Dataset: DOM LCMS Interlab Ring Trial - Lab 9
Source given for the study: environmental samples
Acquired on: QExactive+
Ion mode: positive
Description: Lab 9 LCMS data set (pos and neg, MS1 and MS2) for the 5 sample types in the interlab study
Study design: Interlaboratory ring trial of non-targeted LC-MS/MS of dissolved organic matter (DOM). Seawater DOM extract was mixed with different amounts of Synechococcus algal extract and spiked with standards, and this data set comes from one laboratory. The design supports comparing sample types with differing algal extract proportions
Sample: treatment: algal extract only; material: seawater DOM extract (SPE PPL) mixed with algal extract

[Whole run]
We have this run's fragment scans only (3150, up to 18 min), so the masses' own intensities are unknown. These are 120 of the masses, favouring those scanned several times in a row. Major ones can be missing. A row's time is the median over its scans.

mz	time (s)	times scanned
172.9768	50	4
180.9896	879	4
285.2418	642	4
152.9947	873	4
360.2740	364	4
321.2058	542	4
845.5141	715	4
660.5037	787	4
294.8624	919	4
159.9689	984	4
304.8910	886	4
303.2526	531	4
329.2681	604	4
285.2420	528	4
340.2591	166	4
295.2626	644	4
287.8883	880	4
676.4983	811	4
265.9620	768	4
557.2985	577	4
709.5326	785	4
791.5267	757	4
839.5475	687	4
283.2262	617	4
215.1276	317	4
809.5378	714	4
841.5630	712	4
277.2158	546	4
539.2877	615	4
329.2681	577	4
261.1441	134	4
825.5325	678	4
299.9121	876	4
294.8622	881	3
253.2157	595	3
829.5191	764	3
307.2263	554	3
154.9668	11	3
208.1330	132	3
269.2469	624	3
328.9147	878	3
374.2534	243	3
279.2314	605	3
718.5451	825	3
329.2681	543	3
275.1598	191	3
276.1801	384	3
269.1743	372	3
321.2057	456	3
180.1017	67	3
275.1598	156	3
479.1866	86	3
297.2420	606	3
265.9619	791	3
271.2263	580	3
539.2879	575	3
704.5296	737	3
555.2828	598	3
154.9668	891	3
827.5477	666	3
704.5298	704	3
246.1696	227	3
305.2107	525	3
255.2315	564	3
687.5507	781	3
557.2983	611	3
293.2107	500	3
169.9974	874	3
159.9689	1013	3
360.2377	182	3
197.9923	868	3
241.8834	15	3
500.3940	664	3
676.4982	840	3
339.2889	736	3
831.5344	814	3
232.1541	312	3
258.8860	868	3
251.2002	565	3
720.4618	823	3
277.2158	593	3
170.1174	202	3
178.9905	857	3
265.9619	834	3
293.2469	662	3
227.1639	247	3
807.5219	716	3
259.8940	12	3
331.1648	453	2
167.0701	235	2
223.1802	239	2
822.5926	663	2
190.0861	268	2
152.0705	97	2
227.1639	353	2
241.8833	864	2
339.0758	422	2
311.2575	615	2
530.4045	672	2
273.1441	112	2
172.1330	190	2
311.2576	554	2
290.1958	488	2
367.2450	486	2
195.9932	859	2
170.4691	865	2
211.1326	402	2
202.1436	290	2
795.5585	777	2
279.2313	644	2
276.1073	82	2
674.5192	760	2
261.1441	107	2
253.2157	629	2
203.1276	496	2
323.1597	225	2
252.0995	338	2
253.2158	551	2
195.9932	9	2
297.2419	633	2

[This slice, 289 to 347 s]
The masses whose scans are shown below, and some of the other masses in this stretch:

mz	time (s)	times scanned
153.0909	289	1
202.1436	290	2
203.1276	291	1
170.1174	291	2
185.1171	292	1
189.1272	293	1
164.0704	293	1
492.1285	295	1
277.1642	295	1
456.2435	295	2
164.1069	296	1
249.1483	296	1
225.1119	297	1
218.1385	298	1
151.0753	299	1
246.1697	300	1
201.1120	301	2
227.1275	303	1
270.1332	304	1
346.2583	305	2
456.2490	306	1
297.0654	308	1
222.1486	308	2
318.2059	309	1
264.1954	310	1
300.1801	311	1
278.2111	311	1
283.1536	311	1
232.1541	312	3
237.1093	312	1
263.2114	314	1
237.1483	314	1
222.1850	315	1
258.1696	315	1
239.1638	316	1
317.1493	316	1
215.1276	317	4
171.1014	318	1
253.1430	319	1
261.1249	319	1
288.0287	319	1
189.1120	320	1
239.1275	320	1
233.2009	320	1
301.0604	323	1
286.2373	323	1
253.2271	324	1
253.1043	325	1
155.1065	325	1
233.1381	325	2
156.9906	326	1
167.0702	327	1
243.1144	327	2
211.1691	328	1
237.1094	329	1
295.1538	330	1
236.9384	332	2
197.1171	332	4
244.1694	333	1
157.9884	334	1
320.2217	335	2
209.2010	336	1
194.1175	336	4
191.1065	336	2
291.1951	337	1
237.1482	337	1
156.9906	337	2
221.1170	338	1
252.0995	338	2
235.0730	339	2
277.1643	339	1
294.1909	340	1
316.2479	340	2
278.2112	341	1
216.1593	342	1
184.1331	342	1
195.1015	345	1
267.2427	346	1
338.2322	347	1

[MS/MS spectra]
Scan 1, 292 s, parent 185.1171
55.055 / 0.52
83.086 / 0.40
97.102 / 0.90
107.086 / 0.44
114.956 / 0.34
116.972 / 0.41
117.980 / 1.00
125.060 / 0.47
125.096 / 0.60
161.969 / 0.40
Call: The ion is C10H17O3+. Confidence 1.00.
Possible structures for C10H18O4 [M+H-H2O]+ (probability):
COC(=O)CCCCCCCC(=O)O, p=11%
Sebacic acid, O=C(O)CCCCCCCCC(=O)O, p=4%
none of these, p=85%
Fragment ions:
55.055: C4H7+
83.086: C6H11+
97.102: C7H13+
107.086: C8H11+
125.060: C7H9O2+
125.096: C8H13O+

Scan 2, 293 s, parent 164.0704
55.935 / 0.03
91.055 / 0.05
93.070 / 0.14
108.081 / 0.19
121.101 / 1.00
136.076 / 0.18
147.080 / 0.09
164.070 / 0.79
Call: The ion is C9H10NO2+.

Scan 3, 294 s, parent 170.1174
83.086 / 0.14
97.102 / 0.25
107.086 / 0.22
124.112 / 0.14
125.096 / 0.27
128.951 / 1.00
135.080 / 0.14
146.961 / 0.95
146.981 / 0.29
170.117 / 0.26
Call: The ion is C9H16NO2+. Possibly formed in the source. Much of the strong signal is not assigned to this ion.

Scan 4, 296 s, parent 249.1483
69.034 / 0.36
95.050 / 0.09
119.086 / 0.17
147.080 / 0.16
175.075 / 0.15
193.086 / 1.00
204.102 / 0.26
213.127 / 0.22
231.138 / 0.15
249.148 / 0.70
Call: Ion C15H21O3+, likely [M+H]+ of C15H20O3; structure open. Confidence 0.81.
Fragment ions:
69.034: C4H5O+
95.050: C6H7O+
119.086: C9H11+
147.080: C10H11O+
175.075: C11H11O2+
193.086: C11H13O3+
213.127: C15H17O+
231.138: C15H19O2+
249.148: precursor

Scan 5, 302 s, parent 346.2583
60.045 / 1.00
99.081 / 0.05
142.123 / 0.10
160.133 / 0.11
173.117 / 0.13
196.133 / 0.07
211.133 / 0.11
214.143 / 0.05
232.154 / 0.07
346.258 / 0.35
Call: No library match. No formula scored well. By mass alone: 173.117 C9H17O3+, 160.133 C8H18NO2+, 142.123 C8H16NO+, 99.081 C6H11O+.

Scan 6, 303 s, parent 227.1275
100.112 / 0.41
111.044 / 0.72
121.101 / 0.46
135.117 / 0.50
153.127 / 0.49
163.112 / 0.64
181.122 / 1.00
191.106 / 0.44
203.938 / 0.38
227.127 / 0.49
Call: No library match. No formula scored well. Precursor loses 2 H2O to 191.106, CH2O2 to 181.122, CH2O2 + H2O to 163.112, C2H2O3 to 153.127. By mass alone: 163.112 C11H15O+, 153.127 C10H17O+, 135.117 C10H15+, 121.101 C9H13+, 111.044 C6H7O2+.

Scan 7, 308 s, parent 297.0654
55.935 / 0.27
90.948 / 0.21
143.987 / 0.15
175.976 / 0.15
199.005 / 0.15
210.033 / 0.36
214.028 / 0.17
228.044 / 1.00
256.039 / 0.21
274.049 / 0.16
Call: Reads as iron adduct ion (FeC12H19NO4+). Confidence 0.89.

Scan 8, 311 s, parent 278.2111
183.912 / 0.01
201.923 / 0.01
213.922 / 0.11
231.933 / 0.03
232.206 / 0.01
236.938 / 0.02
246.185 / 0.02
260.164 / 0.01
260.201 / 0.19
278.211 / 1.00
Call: Ion C17H28NO2+, likely [M+H]+ of C17H27NO2; structure open. Confidence 0.78.
Possible structures for C17H27NO2 [M+H]+ (probability):
Venlafaxine, COc1ccc(C(CN(C)C)C2(O)CCCCC2)cc1, p=39%
CC1CC(=O)C23CCCN(C)CCC=C2C(O)CC3C1, p=13%
CC1CC(O)C23CC4CN(C)CCC4C2C(=O)CC3C1, p=11%
none of these, p=37%
Fragment ions:
232.206: C16H26N+
246.185: C16H24NO+
260.201: C17H26NO+
278.211: precursor

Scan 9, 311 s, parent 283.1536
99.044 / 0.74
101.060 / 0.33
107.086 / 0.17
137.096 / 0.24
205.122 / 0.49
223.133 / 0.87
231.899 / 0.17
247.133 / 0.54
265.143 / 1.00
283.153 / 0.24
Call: Ion C15H23O5+, likely [M+H]+ of C15H22O5; structure open. Confidence 0.80.
Possible structures for C15H22O5 [M+H]+ (probability):
2,5,8,11,14-Pentadecanepentone, CC(=O)CCC(=O)CCC(=O)CCC(=O)CCC(C)=O, p=7%
CC1CCC2C(C)(C=O)OC3OC4(C)CCC1C32OO4, p=5%
artemisinin, CC1CCC2C(C)C(=O)OC3OC4(C)CCC1C32OO4, p=5%
none of these, p=83%
Fragment ions:
99.044: C5H7O2+
101.060: C5H9O2+
107.086: C8H11+
137.096: C9H13O+
205.122: C13H17O2+
223.133: C13H19O3+
247.133: C15H19O3+
265.143: C15H21O4+
283.153: precursor

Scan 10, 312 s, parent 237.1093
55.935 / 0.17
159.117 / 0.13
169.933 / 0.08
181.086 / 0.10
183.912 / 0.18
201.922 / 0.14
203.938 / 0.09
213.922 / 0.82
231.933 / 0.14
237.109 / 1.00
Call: The ion is C11H18NaO4+. Another ion of the same compound would help confirm this.

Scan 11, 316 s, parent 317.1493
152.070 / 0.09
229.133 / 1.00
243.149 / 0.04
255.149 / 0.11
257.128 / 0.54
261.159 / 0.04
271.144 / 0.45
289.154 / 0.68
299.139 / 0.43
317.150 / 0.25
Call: Ion C17H21N2O4+, likely [M+H]+ of C17H20N2O4; structure open. Confidence 0.86.
Possible structures for C17H20N2O4 [M+H]+ (probability):
CCC1=C(C)C(=O)NC1=Cc1[nH]c(C=O)c(CCC(=O)O)c1C (in silico), p=11%
CCC1=C(C)C(=Cc2[nH]c(C=O)c(CCC(=O)O)c2C)NC1=O (in silico), p=5%
none of these, p=84%
Fragment ions:
152.070: C8H10NO2+
229.133: C14H17N2O+
255.149: C16H19N2O+
257.128: C15H17N2O2+
271.144: C16H19N2O2+
289.154: C16H21N2O3+
299.139: C17H19N2O3+
317.150: precursor

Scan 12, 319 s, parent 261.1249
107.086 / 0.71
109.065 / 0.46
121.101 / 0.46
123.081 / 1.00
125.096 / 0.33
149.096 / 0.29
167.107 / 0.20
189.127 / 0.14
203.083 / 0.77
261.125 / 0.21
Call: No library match. Candidate ion formulas, none certain: C12H22O4P+, score 0.78; C13H22ClO3+, score 0.11. Top candidate: [M+H]+ of C12H21O4P. Under C12H22O4P+: assigned ions: 203.083 C9H16O3P+, 149.096 C10H13O+, 125.096 C8H13O+, 123.081 C8H11O+, 121.101 C9H13+, 109.065 C7H9O+, 107.086 C8H11+.

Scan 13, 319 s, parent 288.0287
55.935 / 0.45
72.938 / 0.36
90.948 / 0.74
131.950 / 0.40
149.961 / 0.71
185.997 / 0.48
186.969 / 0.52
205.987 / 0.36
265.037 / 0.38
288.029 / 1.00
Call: Reads as inorganic or metal-containing ion. Confidence 0.80.

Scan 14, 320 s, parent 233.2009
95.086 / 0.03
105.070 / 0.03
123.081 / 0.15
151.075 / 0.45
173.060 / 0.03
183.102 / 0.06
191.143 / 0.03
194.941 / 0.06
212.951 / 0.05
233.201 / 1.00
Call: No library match. No formula scored well. By mass alone: 105.070 C8H9+, 95.086 C7H11+.

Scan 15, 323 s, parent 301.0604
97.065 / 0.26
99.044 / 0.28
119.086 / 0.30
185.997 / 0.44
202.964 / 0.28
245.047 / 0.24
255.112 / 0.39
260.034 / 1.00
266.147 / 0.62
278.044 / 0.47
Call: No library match. No formula scored well. By mass alone: 119.086 C9H11+, 99.044 C5H7O2+, 97.065 C6H9O+.

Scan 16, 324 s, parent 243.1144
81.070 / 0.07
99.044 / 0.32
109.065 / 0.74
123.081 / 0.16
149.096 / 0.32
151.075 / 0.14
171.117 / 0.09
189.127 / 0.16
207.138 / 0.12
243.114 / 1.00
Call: Tentative composition C13H20ClO2+. The call may need more than this one scan. Confidence 0.71.
Fragment ions:
81.070: C6H9+
99.044: C5H7O2+
109.065: C7H9O+
123.081: C8H11O+
149.096: C10H13O+
151.075: C9H11O2+
171.117: C13H15+
189.127: C13H17O+
207.138: C13H19O2+
243.114: precursor

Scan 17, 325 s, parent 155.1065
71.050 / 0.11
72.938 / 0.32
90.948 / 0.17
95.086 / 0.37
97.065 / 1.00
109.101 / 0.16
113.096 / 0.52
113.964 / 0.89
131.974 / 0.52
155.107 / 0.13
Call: Ion C9H15O2+, likely [M+H]+ of C9H14O2; structure open. Confidence 0.83.
Possible structures for C9H14O2 [M+H]+ (probability):
non-7-ene-2,4-dione, CC=CCCC(=O)CC(C)=O, p=19%
4-methyloct-3-ene-2,7-dione, CC(=O)C=C(C)CCC(C)=O, p=11%
3-ethylideneheptane-2,6-dione, CC=C(CCC(C)=O)C(C)=O, p=8%
none of these, p=62%
Fragment ions:
71.050: C4H7O+
95.086: C7H11+
97.065: C6H9O+
109.101: C8H13+
113.096: C7H13O+
155.107: precursor

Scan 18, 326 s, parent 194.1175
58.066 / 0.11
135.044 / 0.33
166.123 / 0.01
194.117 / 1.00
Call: Tentatively (4-carboxyphenyl)methyl-trimethylazanium, C[N+](C)(C)Cc1ccc(C(=O)O)cc1 or a related isomer (C11H16NO2, [M]+). Confidence 0.52.
Possible structures for C11H16NO2 [M]+ (probability):
(4-carboxyphenyl)methyl-trimethylazanium, C[N+](C)(C)Cc1ccc(C(=O)O)cc1, p=35%
(3-carboxyphenyl)methyl-trimethylazanium, C[N+](C)(C)Cc1cccc(C(=O)O)c1, p=6%
none of these, p=59%
Fragment ions:
58.066: C3H8N+
135.044: C8H7O2+
166.123: C10H16NO+
194.117: precursor

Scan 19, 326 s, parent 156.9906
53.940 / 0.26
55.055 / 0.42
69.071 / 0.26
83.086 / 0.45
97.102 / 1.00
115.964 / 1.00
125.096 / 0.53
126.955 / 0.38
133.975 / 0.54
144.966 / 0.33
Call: Reads as inorganic or metal-containing ion. A better scan would help confirm this. Confidence 0.78.

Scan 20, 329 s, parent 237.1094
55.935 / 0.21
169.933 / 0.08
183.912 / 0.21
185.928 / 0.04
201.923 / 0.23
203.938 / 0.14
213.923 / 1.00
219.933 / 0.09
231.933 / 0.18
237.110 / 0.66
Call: The ion is C11H18NaO4+. Another ion of the same compound would help confirm this. Much of the strong signal is not assigned to this ion.

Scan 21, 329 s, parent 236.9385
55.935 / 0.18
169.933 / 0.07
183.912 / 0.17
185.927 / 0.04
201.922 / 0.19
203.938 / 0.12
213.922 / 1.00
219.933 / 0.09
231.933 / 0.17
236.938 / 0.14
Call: Reads as inorganic or metal-containing ion. Confidence 0.80.

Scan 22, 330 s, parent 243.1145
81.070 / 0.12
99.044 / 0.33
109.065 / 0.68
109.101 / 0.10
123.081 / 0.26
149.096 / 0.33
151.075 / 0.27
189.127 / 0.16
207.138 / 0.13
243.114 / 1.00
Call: Tentative composition C13H20ClO2+. The call may need more than this one scan. Confidence 0.71.
Fragment ions:
81.070: C6H9+
99.044: C5H7O2+
109.065: C7H9O+
109.101: C8H13+
123.081: C8H11O+
149.096: C10H13O+
151.075: C9H11O2+
189.127: C13H17O+
207.138: C13H19O2+
243.114: precursor

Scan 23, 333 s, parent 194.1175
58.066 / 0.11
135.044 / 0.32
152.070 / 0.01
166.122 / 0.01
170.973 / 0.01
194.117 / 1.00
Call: Tentatively (4-carboxyphenyl)methyl-trimethylazanium, C[N+](C)(C)Cc1ccc(C(=O)O)cc1 or a related isomer (C11H16NO2, [M]+). Confidence 0.52.
Possible structures for C11H16NO2 [M]+ (probability):
(4-carboxyphenyl)methyl-trimethylazanium, C[N+](C)(C)Cc1ccc(C(=O)O)cc1, p=35%
(3-carboxyphenyl)methyl-trimethylazanium, C[N+](C)(C)Cc1cccc(C(=O)O)c1, p=6%
none of these, p=59%
Fragment ions:
58.066: C3H8N+
135.044: C8H7O2+
194.117: precursor

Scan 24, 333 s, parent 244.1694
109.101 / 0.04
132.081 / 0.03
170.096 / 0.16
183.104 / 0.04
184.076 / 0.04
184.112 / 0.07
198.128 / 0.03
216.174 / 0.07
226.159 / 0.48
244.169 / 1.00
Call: Ion C16H22NO+, likely [M+H]+ of C16H21NO; structure open. Confidence 0.76.
Possible structures for C16H21NO [M+H]+ (probability):
3-anilino-1,7,7-trimethylbicyclo[2.2.1]heptan-2-one, CC12CCC(C(Nc3ccccc3)C1=O)C2(C)C, p=8%
CC12CCC(C(c3ccccc3N)C1=O)C2(C)C (in silico), p=3%
none of these, p=89%
Fragment ions:
109.101: C8H13+
132.081: C9H10N+
170.096: C12H12N+
184.112: C13H14N+
198.128: C14H16N+
216.174: C15H22N+
226.159: C16H20N+
244.169: precursor

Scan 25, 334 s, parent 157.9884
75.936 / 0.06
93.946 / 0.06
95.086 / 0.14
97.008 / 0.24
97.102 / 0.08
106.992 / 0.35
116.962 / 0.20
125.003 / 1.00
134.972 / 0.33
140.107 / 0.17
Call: Reads as calcium adduct ion (CaC5H5NONa+). Confidence 0.66.

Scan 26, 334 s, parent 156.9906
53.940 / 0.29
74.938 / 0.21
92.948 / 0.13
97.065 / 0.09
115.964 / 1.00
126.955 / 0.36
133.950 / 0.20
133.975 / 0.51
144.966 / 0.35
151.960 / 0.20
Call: Reads as inorganic or metal-containing ion. Confidence 0.80.

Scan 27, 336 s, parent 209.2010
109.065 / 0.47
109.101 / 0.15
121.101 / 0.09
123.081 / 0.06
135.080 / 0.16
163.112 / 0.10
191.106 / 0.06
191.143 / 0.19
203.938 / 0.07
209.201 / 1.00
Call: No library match. No formula scored well. By mass alone: 121.101 C9H13+, 109.101 C8H13+.

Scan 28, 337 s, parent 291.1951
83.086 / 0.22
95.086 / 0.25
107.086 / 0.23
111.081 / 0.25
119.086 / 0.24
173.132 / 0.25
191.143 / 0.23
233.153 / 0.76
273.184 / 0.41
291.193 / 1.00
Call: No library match. No formula scored well. By mass alone: 173.132 C13H17+, 119.086 C9H11+, 111.081 C7H11O+, 107.086 C8H11+, 95.086 C7H11+, 83.086 C6H11+.

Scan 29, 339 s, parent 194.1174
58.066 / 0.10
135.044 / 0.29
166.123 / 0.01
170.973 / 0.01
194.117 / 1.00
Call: Tentatively (4-carboxyphenyl)methyl-trimethylazanium, C[N+](C)(C)Cc1ccc(C(=O)O)cc1 or a related isomer (C11H16NO2, [M]+). Confidence 0.52.
Possible structures for C11H16NO2 [M]+ (probability):
(4-carboxyphenyl)methyl-trimethylazanium, C[N+](C)(C)Cc1ccc(C(=O)O)cc1, p=35%
(3-carboxyphenyl)methyl-trimethylazanium, C[N+](C)(C)Cc1cccc(C(=O)O)c1, p=6%
none of these, p=59%
Fragment ions:
58.066: C3H8N+
135.044: C8H7O2+
194.117: precursor

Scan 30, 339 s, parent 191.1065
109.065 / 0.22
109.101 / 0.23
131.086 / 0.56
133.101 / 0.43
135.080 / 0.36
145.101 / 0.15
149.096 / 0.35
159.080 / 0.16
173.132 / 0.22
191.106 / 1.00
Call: The ion is C12H15O2+. Confidence 1.00.
Fragment ions:
109.065: C7H9O+
109.101: C8H13+
131.086: C10H11+
133.101: C10H13+
135.080: C9H11O+
145.101: C11H13+
149.096: C10H13O+
159.080: C11H11O+
191.106: precursor

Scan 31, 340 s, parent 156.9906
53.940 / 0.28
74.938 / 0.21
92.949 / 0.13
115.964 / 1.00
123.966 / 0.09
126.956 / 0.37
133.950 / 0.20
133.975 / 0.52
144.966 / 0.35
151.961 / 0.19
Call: Reads as inorganic or metal-containing ion. Confidence 0.80.

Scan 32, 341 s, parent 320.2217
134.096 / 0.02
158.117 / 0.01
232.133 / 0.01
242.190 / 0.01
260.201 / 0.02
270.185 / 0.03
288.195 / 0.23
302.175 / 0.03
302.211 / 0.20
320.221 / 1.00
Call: Ion C19H30NO3+, likely [M+H]+ of C19H29NO3; structure open. Confidence 0.74.
Fragment ions:
134.096: C9H12N+
158.117: C8H16NO2+
232.133: C14H18NO2+
242.190: C17H24N+
260.201: C17H26NO+
270.185: C18H24NO+
288.195: C18H26NO2+
302.211: C19H28NO2+
320.221: precursor

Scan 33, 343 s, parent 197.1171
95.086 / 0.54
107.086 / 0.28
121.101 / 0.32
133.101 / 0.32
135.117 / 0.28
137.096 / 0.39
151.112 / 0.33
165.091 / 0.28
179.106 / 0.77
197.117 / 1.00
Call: Ion C11H17O3+, likely [M+H]+ of C11H16O3; structure open. Confidence 0.76.
Possible structures for C11H16O3 [M+H]+ (probability):
Loliolide, CC1(C)CC(O)CC2(C)OC(=O)C=C12, p=14%
none of these, p=86%
Fragment ions:
95.086: C7H11+
107.086: C8H11+
121.101: C9H13+
133.101: C10H13+
135.117: C10H15+
137.096: C9H13O+
151.112: C10H15O+
165.091: C10H13O2+
179.106: C11H15O2+
197.117: precursor

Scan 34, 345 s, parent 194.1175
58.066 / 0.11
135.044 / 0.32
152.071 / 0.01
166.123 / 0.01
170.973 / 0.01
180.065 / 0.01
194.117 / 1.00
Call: Tentatively (4-carboxyphenyl)methyl-trimethylazanium, C[N+](C)(C)Cc1ccc(C(=O)O)cc1 or a related isomer (C11H16NO2, [M]+). Confidence 0.52.
Possible structures for C11H16NO2 [M]+ (probability):
(4-carboxyphenyl)methyl-trimethylazanium, C[N+](C)(C)Cc1ccc(C(=O)O)cc1, p=35%
(3-carboxyphenyl)methyl-trimethylazanium, C[N+](C)(C)Cc1cccc(C(=O)O)c1, p=6%
none of these, p=59%
Fragment ions:
58.066: C3H8N+
135.044: C8H7O2+
194.117: precursor

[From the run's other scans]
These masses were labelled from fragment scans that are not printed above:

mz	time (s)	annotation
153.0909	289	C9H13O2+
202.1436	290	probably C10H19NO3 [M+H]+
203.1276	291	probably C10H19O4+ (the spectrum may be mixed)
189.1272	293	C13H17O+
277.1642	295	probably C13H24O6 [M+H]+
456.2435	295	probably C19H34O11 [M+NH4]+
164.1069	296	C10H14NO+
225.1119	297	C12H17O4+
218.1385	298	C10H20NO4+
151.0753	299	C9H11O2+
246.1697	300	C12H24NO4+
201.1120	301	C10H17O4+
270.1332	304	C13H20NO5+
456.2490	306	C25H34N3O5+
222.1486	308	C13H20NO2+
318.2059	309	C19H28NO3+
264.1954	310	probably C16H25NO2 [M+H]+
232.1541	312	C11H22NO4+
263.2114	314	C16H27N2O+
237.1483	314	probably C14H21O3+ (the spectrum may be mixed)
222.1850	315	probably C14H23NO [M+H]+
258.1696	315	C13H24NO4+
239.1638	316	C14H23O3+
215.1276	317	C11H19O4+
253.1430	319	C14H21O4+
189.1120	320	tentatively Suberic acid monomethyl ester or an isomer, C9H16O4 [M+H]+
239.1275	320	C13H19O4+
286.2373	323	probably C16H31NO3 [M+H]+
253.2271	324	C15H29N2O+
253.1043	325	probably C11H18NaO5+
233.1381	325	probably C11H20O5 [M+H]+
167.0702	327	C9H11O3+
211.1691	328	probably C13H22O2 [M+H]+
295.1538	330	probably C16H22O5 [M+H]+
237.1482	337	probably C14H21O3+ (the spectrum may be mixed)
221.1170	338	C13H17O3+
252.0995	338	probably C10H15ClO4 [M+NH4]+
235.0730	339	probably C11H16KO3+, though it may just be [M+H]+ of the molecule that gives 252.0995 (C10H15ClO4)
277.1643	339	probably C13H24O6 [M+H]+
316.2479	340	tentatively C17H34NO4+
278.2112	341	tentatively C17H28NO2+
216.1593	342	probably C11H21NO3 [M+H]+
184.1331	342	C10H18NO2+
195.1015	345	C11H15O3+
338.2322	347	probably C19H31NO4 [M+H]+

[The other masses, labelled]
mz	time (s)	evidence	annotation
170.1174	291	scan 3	probably C9H16NO2+ (the spectrum may be mixed)
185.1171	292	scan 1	C10H17O3+
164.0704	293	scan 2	probably C9H10NO2+
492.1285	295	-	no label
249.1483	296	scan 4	probably C15H20O3 [M+H]+
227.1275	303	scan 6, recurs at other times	no label (perhaps background, or a peak's tail)
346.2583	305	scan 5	no label
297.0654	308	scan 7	probably an iron adduct ion
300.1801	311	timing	probably [M+NH4]+ of the molecule that gives 283.1536 (C15H22O5)
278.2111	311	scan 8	probably C17H27NO2 [M+H]+
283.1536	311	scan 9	probably C15H22O5 [M+H]+
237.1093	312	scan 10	probably C11H18NaO4+
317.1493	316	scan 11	probably C17H20N2O4 [M+H]+
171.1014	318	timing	probably [M+H-H2O]+ of the molecule that gives 189.1120 (tentatively Suberic acid monomethyl ester or an isomer)
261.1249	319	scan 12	no label
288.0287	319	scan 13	probably an inorganic or metal-containing ion
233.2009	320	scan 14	no label
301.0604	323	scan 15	no label
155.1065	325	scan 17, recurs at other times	probably C9H14O2 [M+H]+ (perhaps background, or a peak's tail)
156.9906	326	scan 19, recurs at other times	probably an inorganic or metal-containing ion (perhaps background, or a peak's tail)
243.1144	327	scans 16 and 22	tentatively C13H20ClO2+
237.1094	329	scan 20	probably C11H18NaO4+ (the spectrum may be mixed)
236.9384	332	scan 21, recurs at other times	probably an inorganic or metal-containing ion (perhaps background, or a peak's tail)
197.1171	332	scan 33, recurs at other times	probably C11H16O3 [M+H]+ (perhaps background, or a peak's tail)
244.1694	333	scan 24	probably C16H21NO [M+H]+
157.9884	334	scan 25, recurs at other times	probably a calcium adduct ion (perhaps background, or a peak's tail)
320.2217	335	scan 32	probably C19H29NO3 [M+H]+
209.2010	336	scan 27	no label
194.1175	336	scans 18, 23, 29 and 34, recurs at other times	tentatively (4-carboxyphenyl)methyl-trimethylazanium or an isomer, C11H16NO2 [M]+, usually a lab contaminant (perhaps background, or a peak's tail)
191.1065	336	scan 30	C12H15O2+
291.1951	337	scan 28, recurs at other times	no label (perhaps background, or a peak's tail)
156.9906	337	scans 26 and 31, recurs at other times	probably an inorganic or metal-containing ion (perhaps background, or a peak's tail)
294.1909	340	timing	probably [M+NH4]+ of the molecule that gives 277.1643 (C13H24O6)
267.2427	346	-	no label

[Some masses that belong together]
- At 311 s, 2 masses probably come from one molecule, C15H22O5: 283.1536 [M+H]+ and 300.1801 [M+NH4]+.
- At 320 s, 2 masses probably come from one molecule, tentatively Suberic acid monomethyl ester or an isomer (C9H16O4): 189.1120 [M+H]+ and 171.1014 [M+H-H2O]+.
- At 339 s, 2 masses probably come from one molecule, C13H24O6: 277.1643 [M+H]+ and 294.1909 [M+NH4]+.